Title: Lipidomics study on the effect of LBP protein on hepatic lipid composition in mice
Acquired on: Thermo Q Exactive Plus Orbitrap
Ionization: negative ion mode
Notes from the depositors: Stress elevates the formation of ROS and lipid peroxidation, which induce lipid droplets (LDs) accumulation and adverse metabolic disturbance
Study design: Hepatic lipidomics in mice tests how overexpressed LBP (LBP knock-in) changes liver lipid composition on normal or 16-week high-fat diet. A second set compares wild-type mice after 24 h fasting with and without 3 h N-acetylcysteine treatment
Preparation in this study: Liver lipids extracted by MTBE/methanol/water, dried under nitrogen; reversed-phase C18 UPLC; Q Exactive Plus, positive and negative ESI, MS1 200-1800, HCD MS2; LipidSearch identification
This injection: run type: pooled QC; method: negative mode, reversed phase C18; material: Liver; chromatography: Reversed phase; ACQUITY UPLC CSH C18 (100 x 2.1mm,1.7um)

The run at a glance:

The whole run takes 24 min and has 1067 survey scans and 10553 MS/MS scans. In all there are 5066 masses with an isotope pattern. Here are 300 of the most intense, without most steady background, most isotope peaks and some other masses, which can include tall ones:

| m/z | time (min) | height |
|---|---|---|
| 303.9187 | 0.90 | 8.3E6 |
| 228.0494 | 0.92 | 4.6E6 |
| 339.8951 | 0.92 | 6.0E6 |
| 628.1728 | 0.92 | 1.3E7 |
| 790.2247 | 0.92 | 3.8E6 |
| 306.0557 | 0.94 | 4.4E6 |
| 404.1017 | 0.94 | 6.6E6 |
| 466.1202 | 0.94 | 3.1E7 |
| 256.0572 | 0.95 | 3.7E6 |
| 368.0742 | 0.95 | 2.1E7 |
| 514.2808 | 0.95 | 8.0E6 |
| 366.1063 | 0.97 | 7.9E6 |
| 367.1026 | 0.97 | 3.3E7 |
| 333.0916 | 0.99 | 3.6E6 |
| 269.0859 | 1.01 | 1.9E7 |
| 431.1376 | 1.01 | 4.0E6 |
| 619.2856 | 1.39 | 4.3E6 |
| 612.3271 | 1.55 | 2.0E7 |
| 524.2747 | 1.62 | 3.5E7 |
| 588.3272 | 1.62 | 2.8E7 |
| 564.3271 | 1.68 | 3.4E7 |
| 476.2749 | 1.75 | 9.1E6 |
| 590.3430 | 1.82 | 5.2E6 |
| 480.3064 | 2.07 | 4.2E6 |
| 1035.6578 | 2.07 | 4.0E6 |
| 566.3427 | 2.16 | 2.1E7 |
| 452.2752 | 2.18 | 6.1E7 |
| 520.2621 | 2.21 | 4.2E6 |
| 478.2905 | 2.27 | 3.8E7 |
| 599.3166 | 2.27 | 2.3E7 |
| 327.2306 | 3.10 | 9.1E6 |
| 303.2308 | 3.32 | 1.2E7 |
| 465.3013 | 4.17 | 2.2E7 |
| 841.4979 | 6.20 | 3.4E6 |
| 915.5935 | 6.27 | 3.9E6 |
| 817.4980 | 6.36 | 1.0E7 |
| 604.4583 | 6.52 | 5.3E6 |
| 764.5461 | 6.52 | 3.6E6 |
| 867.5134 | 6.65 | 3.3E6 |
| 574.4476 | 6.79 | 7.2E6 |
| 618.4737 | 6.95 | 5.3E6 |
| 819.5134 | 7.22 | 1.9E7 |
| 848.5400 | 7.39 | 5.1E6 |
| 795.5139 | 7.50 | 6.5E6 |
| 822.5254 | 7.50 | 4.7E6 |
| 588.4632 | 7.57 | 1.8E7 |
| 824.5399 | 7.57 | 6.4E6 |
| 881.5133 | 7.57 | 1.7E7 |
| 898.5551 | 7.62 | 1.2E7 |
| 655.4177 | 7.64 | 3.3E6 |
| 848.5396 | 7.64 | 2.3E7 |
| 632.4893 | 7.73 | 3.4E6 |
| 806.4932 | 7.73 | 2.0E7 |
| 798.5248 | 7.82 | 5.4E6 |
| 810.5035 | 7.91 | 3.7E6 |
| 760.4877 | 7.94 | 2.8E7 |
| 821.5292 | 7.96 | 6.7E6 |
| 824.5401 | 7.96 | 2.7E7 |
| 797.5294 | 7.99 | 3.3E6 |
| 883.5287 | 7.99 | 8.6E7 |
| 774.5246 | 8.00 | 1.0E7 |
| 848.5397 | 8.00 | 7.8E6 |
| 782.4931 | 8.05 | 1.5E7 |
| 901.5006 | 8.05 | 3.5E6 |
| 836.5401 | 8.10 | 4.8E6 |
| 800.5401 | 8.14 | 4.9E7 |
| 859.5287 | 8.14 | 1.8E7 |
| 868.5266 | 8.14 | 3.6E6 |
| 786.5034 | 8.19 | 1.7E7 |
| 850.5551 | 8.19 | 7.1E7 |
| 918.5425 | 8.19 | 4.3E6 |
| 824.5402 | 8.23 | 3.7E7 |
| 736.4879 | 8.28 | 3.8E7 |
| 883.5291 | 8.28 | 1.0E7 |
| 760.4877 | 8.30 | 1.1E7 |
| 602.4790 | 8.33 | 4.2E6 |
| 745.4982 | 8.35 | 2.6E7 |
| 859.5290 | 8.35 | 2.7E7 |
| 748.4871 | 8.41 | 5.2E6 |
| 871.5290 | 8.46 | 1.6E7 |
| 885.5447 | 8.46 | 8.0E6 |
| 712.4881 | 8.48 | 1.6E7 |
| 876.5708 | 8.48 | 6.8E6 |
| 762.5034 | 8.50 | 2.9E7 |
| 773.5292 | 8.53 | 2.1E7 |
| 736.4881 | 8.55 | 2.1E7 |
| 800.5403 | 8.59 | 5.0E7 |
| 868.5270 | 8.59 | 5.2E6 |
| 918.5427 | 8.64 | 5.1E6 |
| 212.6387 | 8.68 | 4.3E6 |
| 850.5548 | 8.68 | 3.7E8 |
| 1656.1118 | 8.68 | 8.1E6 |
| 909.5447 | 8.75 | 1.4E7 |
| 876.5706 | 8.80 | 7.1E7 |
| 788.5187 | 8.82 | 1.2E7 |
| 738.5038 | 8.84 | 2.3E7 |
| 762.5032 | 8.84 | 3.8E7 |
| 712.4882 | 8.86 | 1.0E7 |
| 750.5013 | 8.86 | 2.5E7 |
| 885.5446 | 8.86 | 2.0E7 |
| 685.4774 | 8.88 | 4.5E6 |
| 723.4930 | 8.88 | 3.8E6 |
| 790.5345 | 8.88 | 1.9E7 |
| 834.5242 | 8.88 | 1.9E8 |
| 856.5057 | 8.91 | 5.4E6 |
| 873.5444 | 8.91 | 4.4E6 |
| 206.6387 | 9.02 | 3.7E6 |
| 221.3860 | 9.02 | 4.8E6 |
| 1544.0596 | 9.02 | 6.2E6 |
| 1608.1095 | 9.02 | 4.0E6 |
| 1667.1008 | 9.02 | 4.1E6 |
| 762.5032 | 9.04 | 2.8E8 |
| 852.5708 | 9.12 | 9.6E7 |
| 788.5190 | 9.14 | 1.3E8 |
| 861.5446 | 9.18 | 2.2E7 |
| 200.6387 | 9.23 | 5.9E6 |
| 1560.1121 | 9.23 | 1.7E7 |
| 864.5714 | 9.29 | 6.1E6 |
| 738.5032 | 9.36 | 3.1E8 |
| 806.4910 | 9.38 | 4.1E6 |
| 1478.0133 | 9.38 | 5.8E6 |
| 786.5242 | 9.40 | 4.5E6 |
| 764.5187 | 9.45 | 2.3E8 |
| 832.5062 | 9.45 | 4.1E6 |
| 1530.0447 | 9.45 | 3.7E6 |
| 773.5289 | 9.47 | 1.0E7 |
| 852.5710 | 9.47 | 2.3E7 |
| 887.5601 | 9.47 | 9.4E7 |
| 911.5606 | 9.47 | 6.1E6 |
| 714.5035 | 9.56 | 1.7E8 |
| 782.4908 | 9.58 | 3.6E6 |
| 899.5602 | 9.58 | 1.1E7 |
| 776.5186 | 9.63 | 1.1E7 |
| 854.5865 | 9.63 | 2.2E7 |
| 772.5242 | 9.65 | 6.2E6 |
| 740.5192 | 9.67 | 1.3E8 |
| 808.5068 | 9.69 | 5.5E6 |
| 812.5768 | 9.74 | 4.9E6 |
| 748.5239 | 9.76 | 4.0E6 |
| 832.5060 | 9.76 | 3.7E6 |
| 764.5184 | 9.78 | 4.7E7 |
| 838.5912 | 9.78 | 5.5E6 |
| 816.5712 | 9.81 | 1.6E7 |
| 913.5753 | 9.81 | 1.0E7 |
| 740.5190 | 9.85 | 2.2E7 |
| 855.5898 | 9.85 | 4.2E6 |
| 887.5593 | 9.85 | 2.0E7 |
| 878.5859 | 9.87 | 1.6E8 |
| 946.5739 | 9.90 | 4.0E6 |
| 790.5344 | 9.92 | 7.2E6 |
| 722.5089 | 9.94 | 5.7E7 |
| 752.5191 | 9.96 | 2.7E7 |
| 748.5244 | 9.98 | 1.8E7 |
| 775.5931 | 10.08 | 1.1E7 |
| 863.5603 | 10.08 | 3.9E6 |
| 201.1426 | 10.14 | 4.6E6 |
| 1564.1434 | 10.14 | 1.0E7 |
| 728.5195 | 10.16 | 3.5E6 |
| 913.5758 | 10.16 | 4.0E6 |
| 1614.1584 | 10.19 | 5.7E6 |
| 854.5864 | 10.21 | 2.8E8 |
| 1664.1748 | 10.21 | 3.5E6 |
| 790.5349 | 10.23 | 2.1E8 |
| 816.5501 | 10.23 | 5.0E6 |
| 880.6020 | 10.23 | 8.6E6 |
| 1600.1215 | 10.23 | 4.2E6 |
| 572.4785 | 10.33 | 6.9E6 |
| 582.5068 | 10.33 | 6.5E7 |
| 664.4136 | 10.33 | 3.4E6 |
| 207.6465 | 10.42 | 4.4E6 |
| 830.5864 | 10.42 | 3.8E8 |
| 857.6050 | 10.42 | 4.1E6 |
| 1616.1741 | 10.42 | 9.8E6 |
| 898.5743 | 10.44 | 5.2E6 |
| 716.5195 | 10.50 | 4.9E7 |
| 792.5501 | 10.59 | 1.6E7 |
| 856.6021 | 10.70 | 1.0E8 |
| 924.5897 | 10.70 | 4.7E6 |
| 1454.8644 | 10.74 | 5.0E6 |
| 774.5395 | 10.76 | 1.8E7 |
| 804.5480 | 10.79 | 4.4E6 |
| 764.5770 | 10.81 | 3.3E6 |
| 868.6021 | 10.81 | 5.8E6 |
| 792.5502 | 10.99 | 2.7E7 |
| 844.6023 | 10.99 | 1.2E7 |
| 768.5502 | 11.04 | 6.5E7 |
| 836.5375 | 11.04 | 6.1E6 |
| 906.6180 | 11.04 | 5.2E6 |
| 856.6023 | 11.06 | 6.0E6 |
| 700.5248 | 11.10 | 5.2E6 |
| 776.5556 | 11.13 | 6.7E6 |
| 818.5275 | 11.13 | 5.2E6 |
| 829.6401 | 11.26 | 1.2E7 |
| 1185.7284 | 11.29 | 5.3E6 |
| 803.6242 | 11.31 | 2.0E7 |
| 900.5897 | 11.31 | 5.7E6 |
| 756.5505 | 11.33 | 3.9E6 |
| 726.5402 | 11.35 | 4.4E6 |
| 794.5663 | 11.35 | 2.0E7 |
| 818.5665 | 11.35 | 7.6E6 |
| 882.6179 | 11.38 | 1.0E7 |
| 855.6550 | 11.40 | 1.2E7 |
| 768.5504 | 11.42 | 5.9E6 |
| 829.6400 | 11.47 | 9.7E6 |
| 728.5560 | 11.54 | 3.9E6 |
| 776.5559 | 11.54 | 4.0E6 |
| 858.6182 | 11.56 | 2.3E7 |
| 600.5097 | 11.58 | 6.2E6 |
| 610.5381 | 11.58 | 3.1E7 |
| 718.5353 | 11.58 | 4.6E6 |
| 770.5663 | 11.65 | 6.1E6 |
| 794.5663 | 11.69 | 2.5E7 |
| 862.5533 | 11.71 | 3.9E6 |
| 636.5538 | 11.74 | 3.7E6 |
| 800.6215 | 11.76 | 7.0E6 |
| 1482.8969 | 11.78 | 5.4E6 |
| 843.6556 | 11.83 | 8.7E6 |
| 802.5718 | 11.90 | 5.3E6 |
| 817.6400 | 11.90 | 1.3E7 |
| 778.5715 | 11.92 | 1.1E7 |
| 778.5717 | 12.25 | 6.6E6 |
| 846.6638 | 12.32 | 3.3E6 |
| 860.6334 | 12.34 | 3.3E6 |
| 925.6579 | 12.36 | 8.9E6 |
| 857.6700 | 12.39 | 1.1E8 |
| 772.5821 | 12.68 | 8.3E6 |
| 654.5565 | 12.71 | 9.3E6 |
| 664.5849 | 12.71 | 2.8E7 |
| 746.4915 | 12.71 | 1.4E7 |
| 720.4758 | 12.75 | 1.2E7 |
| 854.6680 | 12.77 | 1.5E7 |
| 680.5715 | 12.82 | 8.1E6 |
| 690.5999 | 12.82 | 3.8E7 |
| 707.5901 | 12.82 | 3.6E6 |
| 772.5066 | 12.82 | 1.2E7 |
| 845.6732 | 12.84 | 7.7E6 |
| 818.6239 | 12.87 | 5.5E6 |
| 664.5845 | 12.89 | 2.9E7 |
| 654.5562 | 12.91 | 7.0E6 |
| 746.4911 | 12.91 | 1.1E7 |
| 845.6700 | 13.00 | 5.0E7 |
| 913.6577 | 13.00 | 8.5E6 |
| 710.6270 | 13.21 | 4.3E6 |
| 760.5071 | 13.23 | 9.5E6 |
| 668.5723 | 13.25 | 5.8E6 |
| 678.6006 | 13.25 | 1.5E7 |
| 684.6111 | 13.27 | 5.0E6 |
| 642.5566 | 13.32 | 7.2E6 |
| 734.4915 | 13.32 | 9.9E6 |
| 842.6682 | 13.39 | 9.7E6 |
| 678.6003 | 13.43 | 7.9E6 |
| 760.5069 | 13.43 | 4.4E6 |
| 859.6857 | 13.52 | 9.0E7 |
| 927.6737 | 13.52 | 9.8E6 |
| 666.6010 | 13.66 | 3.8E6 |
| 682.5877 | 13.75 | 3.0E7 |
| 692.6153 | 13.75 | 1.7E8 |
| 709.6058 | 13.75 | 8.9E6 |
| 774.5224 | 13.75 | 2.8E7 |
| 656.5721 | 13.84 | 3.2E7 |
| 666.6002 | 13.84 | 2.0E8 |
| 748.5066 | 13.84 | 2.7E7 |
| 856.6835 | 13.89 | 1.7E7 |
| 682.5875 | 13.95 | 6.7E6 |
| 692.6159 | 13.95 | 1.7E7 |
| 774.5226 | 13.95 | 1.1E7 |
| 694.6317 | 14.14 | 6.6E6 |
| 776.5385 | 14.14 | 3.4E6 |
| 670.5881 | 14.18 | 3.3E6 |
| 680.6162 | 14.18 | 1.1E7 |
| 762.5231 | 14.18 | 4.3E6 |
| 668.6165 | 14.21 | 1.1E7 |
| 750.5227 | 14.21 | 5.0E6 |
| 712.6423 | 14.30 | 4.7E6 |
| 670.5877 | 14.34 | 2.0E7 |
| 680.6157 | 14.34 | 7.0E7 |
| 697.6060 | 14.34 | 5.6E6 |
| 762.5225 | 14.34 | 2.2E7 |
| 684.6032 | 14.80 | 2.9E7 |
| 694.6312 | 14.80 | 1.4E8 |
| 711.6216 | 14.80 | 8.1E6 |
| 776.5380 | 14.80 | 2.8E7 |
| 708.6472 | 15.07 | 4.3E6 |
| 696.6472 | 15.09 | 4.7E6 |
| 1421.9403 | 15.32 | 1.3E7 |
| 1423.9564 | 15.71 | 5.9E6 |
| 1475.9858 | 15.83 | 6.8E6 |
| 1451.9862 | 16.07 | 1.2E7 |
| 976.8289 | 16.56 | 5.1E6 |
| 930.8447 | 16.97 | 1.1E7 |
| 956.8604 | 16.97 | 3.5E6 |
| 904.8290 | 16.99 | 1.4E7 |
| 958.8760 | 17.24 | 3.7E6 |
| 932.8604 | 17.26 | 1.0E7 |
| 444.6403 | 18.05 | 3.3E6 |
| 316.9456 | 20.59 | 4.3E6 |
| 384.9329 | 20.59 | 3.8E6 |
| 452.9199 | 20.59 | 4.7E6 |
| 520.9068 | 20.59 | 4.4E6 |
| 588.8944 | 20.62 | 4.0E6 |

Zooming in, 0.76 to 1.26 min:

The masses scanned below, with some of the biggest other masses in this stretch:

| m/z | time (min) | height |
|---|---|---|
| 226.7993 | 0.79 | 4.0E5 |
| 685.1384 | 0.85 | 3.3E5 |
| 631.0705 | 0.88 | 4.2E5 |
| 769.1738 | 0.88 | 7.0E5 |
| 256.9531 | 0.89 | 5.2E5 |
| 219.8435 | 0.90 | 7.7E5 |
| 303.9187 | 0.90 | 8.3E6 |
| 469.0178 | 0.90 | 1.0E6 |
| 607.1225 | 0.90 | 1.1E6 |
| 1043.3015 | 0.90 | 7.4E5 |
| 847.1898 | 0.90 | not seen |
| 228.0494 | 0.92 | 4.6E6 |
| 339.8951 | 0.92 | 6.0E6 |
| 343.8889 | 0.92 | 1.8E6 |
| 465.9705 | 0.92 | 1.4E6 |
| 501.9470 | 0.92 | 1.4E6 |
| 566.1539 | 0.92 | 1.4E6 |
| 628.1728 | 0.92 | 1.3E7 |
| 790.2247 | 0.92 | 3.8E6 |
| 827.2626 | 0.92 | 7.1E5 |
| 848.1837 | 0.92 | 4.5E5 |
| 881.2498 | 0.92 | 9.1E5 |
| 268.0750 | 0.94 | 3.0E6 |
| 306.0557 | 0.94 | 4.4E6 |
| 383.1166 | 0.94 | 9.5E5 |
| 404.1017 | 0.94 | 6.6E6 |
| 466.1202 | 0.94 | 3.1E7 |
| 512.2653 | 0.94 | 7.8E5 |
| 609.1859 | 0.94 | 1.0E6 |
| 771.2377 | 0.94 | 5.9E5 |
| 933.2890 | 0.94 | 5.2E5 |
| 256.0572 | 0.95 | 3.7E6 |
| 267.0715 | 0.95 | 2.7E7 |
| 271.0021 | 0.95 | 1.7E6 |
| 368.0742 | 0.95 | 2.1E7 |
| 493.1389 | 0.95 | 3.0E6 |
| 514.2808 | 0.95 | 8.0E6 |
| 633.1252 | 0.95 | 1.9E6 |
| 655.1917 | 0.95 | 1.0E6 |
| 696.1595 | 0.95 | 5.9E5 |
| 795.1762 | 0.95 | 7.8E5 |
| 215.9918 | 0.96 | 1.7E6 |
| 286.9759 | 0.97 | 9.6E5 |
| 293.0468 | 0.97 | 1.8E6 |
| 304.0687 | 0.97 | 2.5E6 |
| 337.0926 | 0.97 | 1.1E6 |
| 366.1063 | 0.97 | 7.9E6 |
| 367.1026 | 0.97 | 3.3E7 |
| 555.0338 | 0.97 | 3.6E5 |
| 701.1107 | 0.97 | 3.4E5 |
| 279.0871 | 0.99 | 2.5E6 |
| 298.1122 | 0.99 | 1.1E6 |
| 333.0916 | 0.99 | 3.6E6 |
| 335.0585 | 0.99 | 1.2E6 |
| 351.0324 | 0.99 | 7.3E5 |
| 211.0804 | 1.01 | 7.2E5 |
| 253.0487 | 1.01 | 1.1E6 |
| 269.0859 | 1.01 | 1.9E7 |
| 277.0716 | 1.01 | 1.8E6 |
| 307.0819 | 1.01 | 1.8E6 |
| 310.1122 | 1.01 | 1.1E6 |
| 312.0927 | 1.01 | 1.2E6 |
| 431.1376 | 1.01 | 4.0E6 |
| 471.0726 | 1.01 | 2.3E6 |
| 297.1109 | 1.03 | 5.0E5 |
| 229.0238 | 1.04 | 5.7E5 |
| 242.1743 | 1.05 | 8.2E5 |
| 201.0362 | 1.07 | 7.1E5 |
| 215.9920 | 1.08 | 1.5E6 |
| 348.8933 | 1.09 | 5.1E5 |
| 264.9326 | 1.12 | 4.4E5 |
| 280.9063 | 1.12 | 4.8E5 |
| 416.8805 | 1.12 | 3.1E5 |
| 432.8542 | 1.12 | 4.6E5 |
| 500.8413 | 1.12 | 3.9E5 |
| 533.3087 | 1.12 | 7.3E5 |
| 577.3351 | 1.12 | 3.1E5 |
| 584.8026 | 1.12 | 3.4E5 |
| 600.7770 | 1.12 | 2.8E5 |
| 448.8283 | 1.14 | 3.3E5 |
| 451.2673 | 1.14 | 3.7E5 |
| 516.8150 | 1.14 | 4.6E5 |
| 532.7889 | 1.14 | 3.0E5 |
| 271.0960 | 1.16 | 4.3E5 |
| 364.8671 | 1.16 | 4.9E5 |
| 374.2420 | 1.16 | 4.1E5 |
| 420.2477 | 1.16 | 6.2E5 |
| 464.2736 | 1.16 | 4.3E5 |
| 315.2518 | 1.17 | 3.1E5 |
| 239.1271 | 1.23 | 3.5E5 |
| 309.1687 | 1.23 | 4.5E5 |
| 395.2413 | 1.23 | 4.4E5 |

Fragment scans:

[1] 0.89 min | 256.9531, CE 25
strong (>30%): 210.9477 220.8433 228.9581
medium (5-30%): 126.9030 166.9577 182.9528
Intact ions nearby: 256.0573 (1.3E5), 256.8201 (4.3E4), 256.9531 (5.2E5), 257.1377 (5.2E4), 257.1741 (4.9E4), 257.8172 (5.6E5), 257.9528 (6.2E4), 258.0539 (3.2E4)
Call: Reads as inorganic or metal-containing ion.

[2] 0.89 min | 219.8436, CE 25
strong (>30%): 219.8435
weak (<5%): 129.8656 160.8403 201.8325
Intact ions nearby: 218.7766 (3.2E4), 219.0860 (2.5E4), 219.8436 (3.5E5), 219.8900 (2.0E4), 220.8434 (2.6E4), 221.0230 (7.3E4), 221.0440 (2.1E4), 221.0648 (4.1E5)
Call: Reads as inorganic or metal-containing ion. This scan alone may not settle the call.

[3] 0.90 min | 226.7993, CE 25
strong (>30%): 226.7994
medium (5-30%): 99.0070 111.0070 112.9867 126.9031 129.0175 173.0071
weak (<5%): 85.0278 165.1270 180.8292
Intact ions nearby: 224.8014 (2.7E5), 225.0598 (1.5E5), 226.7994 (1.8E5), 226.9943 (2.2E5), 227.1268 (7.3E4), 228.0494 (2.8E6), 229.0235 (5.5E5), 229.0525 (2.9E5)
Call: Reads as inorganic or metal-containing ion. This scan alone may not settle the call. The spectrum may be mixed.

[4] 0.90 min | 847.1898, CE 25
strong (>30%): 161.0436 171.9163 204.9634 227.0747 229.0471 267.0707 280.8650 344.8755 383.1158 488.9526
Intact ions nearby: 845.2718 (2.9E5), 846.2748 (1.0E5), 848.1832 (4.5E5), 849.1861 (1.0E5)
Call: Ion formula probably C38H39O22-.
Assigned peaks: 383.1158 C14H23O12- | 267.0707 C9H15O9- | 227.0747 C7H15O8- | 161.0436 C6H9O5-

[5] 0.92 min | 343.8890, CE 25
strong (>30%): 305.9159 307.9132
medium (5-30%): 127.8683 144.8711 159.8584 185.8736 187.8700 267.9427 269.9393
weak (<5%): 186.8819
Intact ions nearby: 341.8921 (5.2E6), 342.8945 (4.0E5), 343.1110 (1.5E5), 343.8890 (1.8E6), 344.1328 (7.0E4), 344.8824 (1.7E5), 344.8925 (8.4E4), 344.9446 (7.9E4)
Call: Reads as inorganic or metal-containing ion.

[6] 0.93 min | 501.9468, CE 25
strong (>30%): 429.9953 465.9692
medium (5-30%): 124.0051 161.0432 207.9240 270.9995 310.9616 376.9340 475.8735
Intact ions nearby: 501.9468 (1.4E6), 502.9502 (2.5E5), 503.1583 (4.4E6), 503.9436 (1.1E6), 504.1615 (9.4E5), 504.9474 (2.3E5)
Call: Reads as inorganic or metal-containing ion. This scan alone may not settle the call.

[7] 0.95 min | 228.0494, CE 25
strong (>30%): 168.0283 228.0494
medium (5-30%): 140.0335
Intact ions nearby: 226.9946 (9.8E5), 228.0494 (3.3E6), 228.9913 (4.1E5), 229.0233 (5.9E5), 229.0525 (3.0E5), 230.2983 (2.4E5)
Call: The ion is C9H10NO6-. This scan alone may not settle the call.
Assigned peaks: 228.0494 C9H10NO6- (precursor) | 168.0283 C7H6NO4- loss of C2H4O2 | 140.0335 C6H6NO3- loss of C3H4O3

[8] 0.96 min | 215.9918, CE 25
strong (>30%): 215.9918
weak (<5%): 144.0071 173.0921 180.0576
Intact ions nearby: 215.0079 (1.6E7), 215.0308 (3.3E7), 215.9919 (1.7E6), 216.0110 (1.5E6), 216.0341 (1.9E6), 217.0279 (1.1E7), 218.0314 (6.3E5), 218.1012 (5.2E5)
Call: Reads as inorganic or metal-containing ion. This scan alone may not settle the call. The spectrum may be mixed.

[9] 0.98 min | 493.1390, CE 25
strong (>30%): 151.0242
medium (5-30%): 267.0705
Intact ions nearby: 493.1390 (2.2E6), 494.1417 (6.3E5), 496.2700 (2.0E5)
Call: Ion formula probably C17H25N4O13-.

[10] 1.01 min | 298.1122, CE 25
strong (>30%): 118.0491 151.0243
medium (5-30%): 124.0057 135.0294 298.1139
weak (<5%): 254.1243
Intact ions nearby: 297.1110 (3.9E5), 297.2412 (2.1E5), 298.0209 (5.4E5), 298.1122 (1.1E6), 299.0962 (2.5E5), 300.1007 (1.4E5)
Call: The ion is C10H20NO9-. This scan alone may not settle the call.
Assigned peaks: 298.1139 C10H20NO9- (precursor) | 151.0243 C4H7O6- loss of C6H13NO3 | 135.0294 C4H7O5- loss of C6H13NO4 | 118.0491 C4H8NO3- loss of C6H12O6
Candidates for C9H19NO7 [M+HCOO]-, with the chance of each: CC(O)C(N)C(=O)OCC(O)C(O)C(O)CO (in silico): 0.14 | something else: 0.86

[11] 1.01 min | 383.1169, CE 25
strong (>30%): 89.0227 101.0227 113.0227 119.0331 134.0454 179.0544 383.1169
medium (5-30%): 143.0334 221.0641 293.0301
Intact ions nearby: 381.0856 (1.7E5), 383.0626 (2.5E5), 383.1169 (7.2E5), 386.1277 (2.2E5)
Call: Likely formula C14H24O12 ([M-H]-, ion C14H23O12-). Class: Organooxygen compounds.
Assigned peaks: 383.1169 C14H23O12- (precursor) | 221.0641 C8H13O7- loss of C6H10O5 | 179.0544 C6H11O6- | 143.0334 C6H7O4- | 119.0331 C4H7O4- | 113.0227 C5H5O3- | 101.0227 C4H5O3-
Candidates for C14H24O12 [M-H]-, with the chance of each: O=C(O)CC1OC(CO)C(OC2OC(CO)C(O)C(O)C2O)C(O)C1O: 0.09 | 1-O-acetylmaltose, CC(=O)OC1OC(CO)C(OC2OC(CO)C(O)C(O)C2O)C(O)C1O: 0.04 | something else: 0.87

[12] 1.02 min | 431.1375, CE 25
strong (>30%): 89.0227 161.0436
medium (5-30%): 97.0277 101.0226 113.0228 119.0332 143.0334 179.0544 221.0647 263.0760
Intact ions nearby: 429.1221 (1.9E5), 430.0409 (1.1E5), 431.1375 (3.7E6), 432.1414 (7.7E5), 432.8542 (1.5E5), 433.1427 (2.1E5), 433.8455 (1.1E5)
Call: Ion formula probably C15H27O14-. Some main peaks are unassigned, so the spectrum may be mixed.

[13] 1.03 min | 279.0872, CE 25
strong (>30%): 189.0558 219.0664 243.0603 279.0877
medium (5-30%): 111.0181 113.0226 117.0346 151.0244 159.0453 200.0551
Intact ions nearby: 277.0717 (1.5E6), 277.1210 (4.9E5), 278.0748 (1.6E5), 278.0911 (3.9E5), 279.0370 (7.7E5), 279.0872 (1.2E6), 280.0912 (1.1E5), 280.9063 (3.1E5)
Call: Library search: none. No confident formula. Neutral losses: C2H4O2 to 219.0664, C6H10O5 to 117.0346.

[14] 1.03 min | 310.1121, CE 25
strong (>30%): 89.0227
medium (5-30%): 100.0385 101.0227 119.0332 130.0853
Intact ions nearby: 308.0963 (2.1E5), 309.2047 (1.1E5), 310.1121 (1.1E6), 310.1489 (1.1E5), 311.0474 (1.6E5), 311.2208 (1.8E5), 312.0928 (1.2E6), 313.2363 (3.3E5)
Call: Ion formula probably C11H20NO9-. Some main peaks are unassigned, so the spectrum may be mixed.

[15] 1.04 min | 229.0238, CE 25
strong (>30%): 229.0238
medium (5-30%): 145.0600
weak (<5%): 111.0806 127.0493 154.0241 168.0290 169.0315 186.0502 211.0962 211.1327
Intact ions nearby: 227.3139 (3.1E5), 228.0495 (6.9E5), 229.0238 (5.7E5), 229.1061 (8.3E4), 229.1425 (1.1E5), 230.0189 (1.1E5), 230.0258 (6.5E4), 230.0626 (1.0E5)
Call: Reads as inorganic or metal-containing ion. This scan alone may not settle the call.

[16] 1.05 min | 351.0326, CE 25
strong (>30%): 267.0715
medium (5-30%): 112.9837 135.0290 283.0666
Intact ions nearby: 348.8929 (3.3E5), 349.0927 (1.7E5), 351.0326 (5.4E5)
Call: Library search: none. Candidate ion formulas, none certain: C16H10ClF2N2O3- 0.30.

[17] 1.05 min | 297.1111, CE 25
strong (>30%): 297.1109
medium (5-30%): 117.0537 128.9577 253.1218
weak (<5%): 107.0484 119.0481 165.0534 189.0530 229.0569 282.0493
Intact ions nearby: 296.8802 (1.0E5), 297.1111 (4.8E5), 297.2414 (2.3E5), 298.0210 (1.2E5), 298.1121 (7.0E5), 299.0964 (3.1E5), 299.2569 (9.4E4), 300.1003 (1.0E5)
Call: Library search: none. No confident formula. Neutral losses: CO2 to 253.1218.

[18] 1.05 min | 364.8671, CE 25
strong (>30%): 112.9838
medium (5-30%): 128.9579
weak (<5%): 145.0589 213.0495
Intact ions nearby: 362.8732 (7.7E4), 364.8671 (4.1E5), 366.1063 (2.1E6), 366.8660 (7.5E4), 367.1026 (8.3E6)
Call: Reads as inorganic or metal-containing ion.

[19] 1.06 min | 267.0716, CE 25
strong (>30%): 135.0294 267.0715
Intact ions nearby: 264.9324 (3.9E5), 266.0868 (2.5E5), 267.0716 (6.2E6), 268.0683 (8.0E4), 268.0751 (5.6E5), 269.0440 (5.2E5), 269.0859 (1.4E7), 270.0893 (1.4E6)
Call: The ion is C10H11N4O5-. This scan alone may not settle the call.

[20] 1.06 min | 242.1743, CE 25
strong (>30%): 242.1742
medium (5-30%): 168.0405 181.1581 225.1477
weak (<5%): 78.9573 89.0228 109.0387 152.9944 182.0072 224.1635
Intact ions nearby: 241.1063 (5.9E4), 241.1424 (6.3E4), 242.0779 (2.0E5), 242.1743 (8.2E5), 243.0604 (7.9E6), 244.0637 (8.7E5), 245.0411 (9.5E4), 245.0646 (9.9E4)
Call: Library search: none. No confident formula. Neutral losses: NH3 to 225.1477.

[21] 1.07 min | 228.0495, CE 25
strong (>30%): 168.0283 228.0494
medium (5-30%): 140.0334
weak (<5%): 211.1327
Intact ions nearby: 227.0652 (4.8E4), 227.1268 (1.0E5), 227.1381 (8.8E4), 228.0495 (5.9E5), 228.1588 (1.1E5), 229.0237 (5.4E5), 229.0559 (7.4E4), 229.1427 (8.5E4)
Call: The ion is C9H10NO6-. This scan alone may not settle the call.
Assigned peaks: 228.0494 C9H10NO6- (precursor) | 168.0283 C7H6NO4- loss of C2H4O2 | 140.0334 C6H6NO3- loss of C3H4O3

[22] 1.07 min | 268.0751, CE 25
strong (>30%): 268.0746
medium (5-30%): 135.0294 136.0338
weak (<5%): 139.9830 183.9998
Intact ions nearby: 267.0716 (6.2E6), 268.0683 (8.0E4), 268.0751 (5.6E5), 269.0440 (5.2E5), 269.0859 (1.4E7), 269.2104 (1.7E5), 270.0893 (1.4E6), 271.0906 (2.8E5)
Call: The ion is C10H11N4O5-. The selected precursor is its M+1 isotope peak.

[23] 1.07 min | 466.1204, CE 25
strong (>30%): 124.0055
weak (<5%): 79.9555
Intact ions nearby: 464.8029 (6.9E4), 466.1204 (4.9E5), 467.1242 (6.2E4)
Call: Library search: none. Candidate ion formulas, none certain: C16H25N3O11P- 0.65. The first would be C16H26N3O11P as [M-H]-.

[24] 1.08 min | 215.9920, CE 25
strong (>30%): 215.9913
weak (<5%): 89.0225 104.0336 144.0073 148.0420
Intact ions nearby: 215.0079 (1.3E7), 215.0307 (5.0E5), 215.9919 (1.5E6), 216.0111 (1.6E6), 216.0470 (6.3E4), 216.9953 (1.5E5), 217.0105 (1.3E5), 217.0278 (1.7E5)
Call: Reads as inorganic or metal-containing ion. This scan alone may not settle the call. The spectrum may be mixed.

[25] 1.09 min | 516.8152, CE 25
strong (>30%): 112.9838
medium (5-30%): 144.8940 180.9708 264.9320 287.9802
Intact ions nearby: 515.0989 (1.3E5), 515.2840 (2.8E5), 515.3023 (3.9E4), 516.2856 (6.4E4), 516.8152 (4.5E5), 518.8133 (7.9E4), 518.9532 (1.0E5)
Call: Reads as inorganic or metal-containing ion.

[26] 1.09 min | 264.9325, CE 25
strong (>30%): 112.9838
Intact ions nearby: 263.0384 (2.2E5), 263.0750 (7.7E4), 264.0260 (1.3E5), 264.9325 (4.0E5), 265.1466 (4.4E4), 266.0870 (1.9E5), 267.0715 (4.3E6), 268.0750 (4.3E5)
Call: Probably not a sample metabolite as such: salt cluster ion, C4H4O8Na2K-. This scan alone may not settle the call.

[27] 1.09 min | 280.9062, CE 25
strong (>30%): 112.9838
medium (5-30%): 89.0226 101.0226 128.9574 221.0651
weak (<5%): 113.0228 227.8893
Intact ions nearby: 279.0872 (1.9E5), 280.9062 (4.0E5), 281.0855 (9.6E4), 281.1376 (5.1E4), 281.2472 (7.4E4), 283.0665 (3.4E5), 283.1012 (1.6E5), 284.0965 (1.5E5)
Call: Reads as inorganic or metal-containing ion. This scan alone may not settle the call.

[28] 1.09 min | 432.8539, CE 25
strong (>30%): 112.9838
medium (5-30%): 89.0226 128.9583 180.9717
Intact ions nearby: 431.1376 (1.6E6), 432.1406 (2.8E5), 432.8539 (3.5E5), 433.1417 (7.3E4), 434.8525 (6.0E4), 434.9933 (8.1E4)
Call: Reads as inorganic or metal-containing ion.

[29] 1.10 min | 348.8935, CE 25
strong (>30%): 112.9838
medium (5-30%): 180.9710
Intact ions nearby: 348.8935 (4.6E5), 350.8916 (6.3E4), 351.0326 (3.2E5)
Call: Probably not a sample metabolite as such: salt cluster ion, C5H3O8F3NaK2-. This scan alone may not settle the call.

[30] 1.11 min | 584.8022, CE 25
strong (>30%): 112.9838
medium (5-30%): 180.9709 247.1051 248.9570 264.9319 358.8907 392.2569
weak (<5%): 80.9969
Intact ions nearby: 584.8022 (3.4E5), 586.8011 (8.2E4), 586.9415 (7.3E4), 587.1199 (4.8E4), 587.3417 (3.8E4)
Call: Reads as inorganic or metal-containing ion.

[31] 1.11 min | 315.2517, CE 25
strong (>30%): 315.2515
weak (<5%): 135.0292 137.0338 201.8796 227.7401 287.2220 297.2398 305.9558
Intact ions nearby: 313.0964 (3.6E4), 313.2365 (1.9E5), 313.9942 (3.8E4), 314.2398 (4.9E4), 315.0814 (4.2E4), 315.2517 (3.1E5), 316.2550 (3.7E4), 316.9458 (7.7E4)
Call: Ion formula probably C18H35O4-. This scan alone may not settle the call.

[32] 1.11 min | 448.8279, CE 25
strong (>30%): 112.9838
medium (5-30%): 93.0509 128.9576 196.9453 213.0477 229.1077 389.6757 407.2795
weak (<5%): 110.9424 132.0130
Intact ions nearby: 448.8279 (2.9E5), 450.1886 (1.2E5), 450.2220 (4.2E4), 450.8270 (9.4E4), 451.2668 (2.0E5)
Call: Reads as inorganic or metal-containing ion.

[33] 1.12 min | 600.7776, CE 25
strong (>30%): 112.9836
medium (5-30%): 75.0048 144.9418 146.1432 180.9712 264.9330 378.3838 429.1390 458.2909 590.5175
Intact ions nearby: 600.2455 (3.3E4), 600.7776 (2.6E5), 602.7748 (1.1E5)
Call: Reads as inorganic or metal-containing ion.

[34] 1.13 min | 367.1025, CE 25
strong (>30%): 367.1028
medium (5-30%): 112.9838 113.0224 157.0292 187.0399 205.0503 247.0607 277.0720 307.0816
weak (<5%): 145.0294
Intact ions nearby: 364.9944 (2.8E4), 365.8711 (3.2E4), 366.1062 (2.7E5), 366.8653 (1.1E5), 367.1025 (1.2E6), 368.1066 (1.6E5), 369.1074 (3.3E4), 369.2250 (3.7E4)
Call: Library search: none. No confident formula. Neutral losses: C2H4O2 to 307.0816, C6H10O5 to 205.0503, C6H12O6 to 187.0399.

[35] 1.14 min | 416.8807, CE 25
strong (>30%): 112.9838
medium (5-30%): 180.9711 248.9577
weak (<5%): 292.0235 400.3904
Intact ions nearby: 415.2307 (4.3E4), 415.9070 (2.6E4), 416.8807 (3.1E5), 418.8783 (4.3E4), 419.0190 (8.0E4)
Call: Probably not a sample metabolite as such: salt cluster ion, C6H6O12Na3K2-.

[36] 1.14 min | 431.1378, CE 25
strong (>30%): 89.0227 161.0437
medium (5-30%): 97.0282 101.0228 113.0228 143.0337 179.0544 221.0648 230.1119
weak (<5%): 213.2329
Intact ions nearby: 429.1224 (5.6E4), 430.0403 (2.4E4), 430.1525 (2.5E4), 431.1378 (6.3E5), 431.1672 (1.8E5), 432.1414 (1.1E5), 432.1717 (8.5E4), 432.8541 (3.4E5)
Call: Ion formula probably C15H27O14-.
Assigned peaks: 221.0648 C8H13O7- | 179.0544 C6H11O6- | 161.0437 C6H9O5- | 143.0337 C6H7O4- | 113.0228 C5H5O3- | 101.0228 C4H5O3- | 97.0282 C5H5O2-

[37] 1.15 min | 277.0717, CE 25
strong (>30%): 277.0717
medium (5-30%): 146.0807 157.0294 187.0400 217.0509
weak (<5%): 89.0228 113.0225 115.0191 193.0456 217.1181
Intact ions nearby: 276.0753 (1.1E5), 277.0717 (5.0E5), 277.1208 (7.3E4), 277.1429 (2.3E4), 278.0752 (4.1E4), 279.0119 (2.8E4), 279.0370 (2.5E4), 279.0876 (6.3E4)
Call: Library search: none. No confident formula. Neutral losses: C2H4O2 to 217.0509, C6H10O5 to 115.0191.

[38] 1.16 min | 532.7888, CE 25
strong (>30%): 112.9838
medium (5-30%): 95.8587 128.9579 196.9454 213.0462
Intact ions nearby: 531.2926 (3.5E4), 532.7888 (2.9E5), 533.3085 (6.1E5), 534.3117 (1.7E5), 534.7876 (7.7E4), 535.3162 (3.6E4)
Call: Reads as inorganic or metal-containing ion.

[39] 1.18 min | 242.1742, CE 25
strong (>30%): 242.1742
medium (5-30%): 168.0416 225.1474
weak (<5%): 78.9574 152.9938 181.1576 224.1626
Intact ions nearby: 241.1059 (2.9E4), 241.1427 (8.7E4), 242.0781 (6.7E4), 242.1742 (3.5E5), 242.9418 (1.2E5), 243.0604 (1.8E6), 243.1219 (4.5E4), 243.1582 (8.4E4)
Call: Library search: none. No confident formula. Neutral losses: NH3 to 225.1474, H2O to 224.1626.

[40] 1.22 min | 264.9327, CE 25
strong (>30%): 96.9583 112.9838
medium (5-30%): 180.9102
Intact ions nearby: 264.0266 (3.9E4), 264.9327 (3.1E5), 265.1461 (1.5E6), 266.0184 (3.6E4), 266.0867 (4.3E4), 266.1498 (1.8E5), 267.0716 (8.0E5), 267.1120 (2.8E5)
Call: Probably not a sample metabolite as such: salt cluster ion, C4H4O8Na2K-. This scan alone may not settle the call. The spectrum may be mixed.

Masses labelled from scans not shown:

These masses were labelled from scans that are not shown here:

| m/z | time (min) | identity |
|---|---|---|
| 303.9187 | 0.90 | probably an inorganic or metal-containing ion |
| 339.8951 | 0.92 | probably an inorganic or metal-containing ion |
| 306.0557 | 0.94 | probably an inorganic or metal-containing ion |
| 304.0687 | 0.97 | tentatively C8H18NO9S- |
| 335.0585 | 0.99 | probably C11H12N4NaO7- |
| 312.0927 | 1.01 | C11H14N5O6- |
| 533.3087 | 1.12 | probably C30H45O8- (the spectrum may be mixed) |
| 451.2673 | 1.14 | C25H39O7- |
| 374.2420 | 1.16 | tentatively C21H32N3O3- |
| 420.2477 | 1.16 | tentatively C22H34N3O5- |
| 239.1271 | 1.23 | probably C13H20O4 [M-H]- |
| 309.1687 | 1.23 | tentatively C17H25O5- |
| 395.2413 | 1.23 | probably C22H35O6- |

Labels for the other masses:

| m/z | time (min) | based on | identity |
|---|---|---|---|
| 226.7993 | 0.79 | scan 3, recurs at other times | probably an inorganic or metal-containing ion (perhaps background, or a peak's tail) |
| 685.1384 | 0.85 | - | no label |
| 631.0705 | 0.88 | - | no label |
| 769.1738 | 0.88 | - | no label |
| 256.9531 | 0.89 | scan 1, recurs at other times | probably an inorganic or metal-containing ion (perhaps background, or a peak's tail) |
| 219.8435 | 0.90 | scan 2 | probably an inorganic or metal-containing ion |
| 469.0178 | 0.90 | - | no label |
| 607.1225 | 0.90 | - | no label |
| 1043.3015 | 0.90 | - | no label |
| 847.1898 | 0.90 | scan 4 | tentatively C38H39O22- (not in the survey scan, so doubtful) |
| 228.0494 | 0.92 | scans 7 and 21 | probably C9H10NO6- |
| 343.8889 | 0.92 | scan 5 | probably an inorganic or metal-containing ion |
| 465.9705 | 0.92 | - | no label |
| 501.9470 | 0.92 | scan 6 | probably an inorganic or metal-containing ion |
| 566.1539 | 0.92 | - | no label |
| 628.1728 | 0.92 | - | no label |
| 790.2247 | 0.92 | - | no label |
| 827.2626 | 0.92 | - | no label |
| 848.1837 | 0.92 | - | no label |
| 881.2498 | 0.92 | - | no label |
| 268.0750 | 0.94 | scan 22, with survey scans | probably an isotope peak of 267.0715 |
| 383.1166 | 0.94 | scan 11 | probably C14H24O12 [M-H]- |
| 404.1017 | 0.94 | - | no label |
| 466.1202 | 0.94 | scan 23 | no label |
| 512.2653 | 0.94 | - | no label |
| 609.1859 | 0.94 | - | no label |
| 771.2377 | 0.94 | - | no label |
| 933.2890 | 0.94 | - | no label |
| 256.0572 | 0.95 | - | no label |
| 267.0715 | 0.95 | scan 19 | probably C10H11N4O5- |
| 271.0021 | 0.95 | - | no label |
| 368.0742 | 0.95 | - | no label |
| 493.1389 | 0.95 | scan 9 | tentatively C17H25N4O13- |
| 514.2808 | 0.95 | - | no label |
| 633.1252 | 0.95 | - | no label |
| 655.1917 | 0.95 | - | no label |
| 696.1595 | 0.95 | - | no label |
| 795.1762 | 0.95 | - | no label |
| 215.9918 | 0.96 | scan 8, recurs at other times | probably an inorganic or metal-containing ion (perhaps background, or a peak's tail) |
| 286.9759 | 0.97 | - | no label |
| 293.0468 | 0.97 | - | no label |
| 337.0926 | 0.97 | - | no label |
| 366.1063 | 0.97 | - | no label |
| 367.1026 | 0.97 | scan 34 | no label |
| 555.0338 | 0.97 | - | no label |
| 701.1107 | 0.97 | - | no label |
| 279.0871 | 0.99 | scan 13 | no label |
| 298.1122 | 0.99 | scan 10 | probably C10H20NO9- |
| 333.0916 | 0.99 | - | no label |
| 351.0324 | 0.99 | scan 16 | no label |
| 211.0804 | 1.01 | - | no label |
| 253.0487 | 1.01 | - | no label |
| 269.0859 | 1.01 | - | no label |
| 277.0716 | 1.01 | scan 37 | no label |
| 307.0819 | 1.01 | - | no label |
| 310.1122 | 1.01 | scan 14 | tentatively C11H20NO9- (the spectrum may be mixed) |
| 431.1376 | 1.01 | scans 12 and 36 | tentatively C15H27O14- (the spectrum may be mixed) |
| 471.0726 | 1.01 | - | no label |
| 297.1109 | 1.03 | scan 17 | no label |
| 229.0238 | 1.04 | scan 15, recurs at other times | probably an inorganic or metal-containing ion (perhaps background, or a peak's tail) |
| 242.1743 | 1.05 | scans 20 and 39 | no label |
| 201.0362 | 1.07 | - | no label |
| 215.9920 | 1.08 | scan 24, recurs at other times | probably an inorganic or metal-containing ion (perhaps background, or a peak's tail) |
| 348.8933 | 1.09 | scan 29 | probably a salt cluster ion |
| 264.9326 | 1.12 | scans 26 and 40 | probably a salt cluster ion |
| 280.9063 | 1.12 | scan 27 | probably an inorganic or metal-containing ion |
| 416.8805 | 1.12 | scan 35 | probably a salt cluster ion |
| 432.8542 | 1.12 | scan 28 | probably an inorganic or metal-containing ion |
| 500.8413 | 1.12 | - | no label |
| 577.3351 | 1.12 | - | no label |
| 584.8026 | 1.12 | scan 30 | probably an inorganic or metal-containing ion |
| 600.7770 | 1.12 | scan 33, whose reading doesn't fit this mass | no label |
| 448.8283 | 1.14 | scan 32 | probably an inorganic or metal-containing ion |
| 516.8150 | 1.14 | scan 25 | probably an inorganic or metal-containing ion |
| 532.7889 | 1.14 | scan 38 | probably an inorganic or metal-containing ion |
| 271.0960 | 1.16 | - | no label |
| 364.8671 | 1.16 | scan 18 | probably an inorganic or metal-containing ion |
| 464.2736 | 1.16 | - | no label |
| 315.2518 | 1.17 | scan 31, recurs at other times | tentatively C18H35O4- (perhaps background, or a peak's tail) |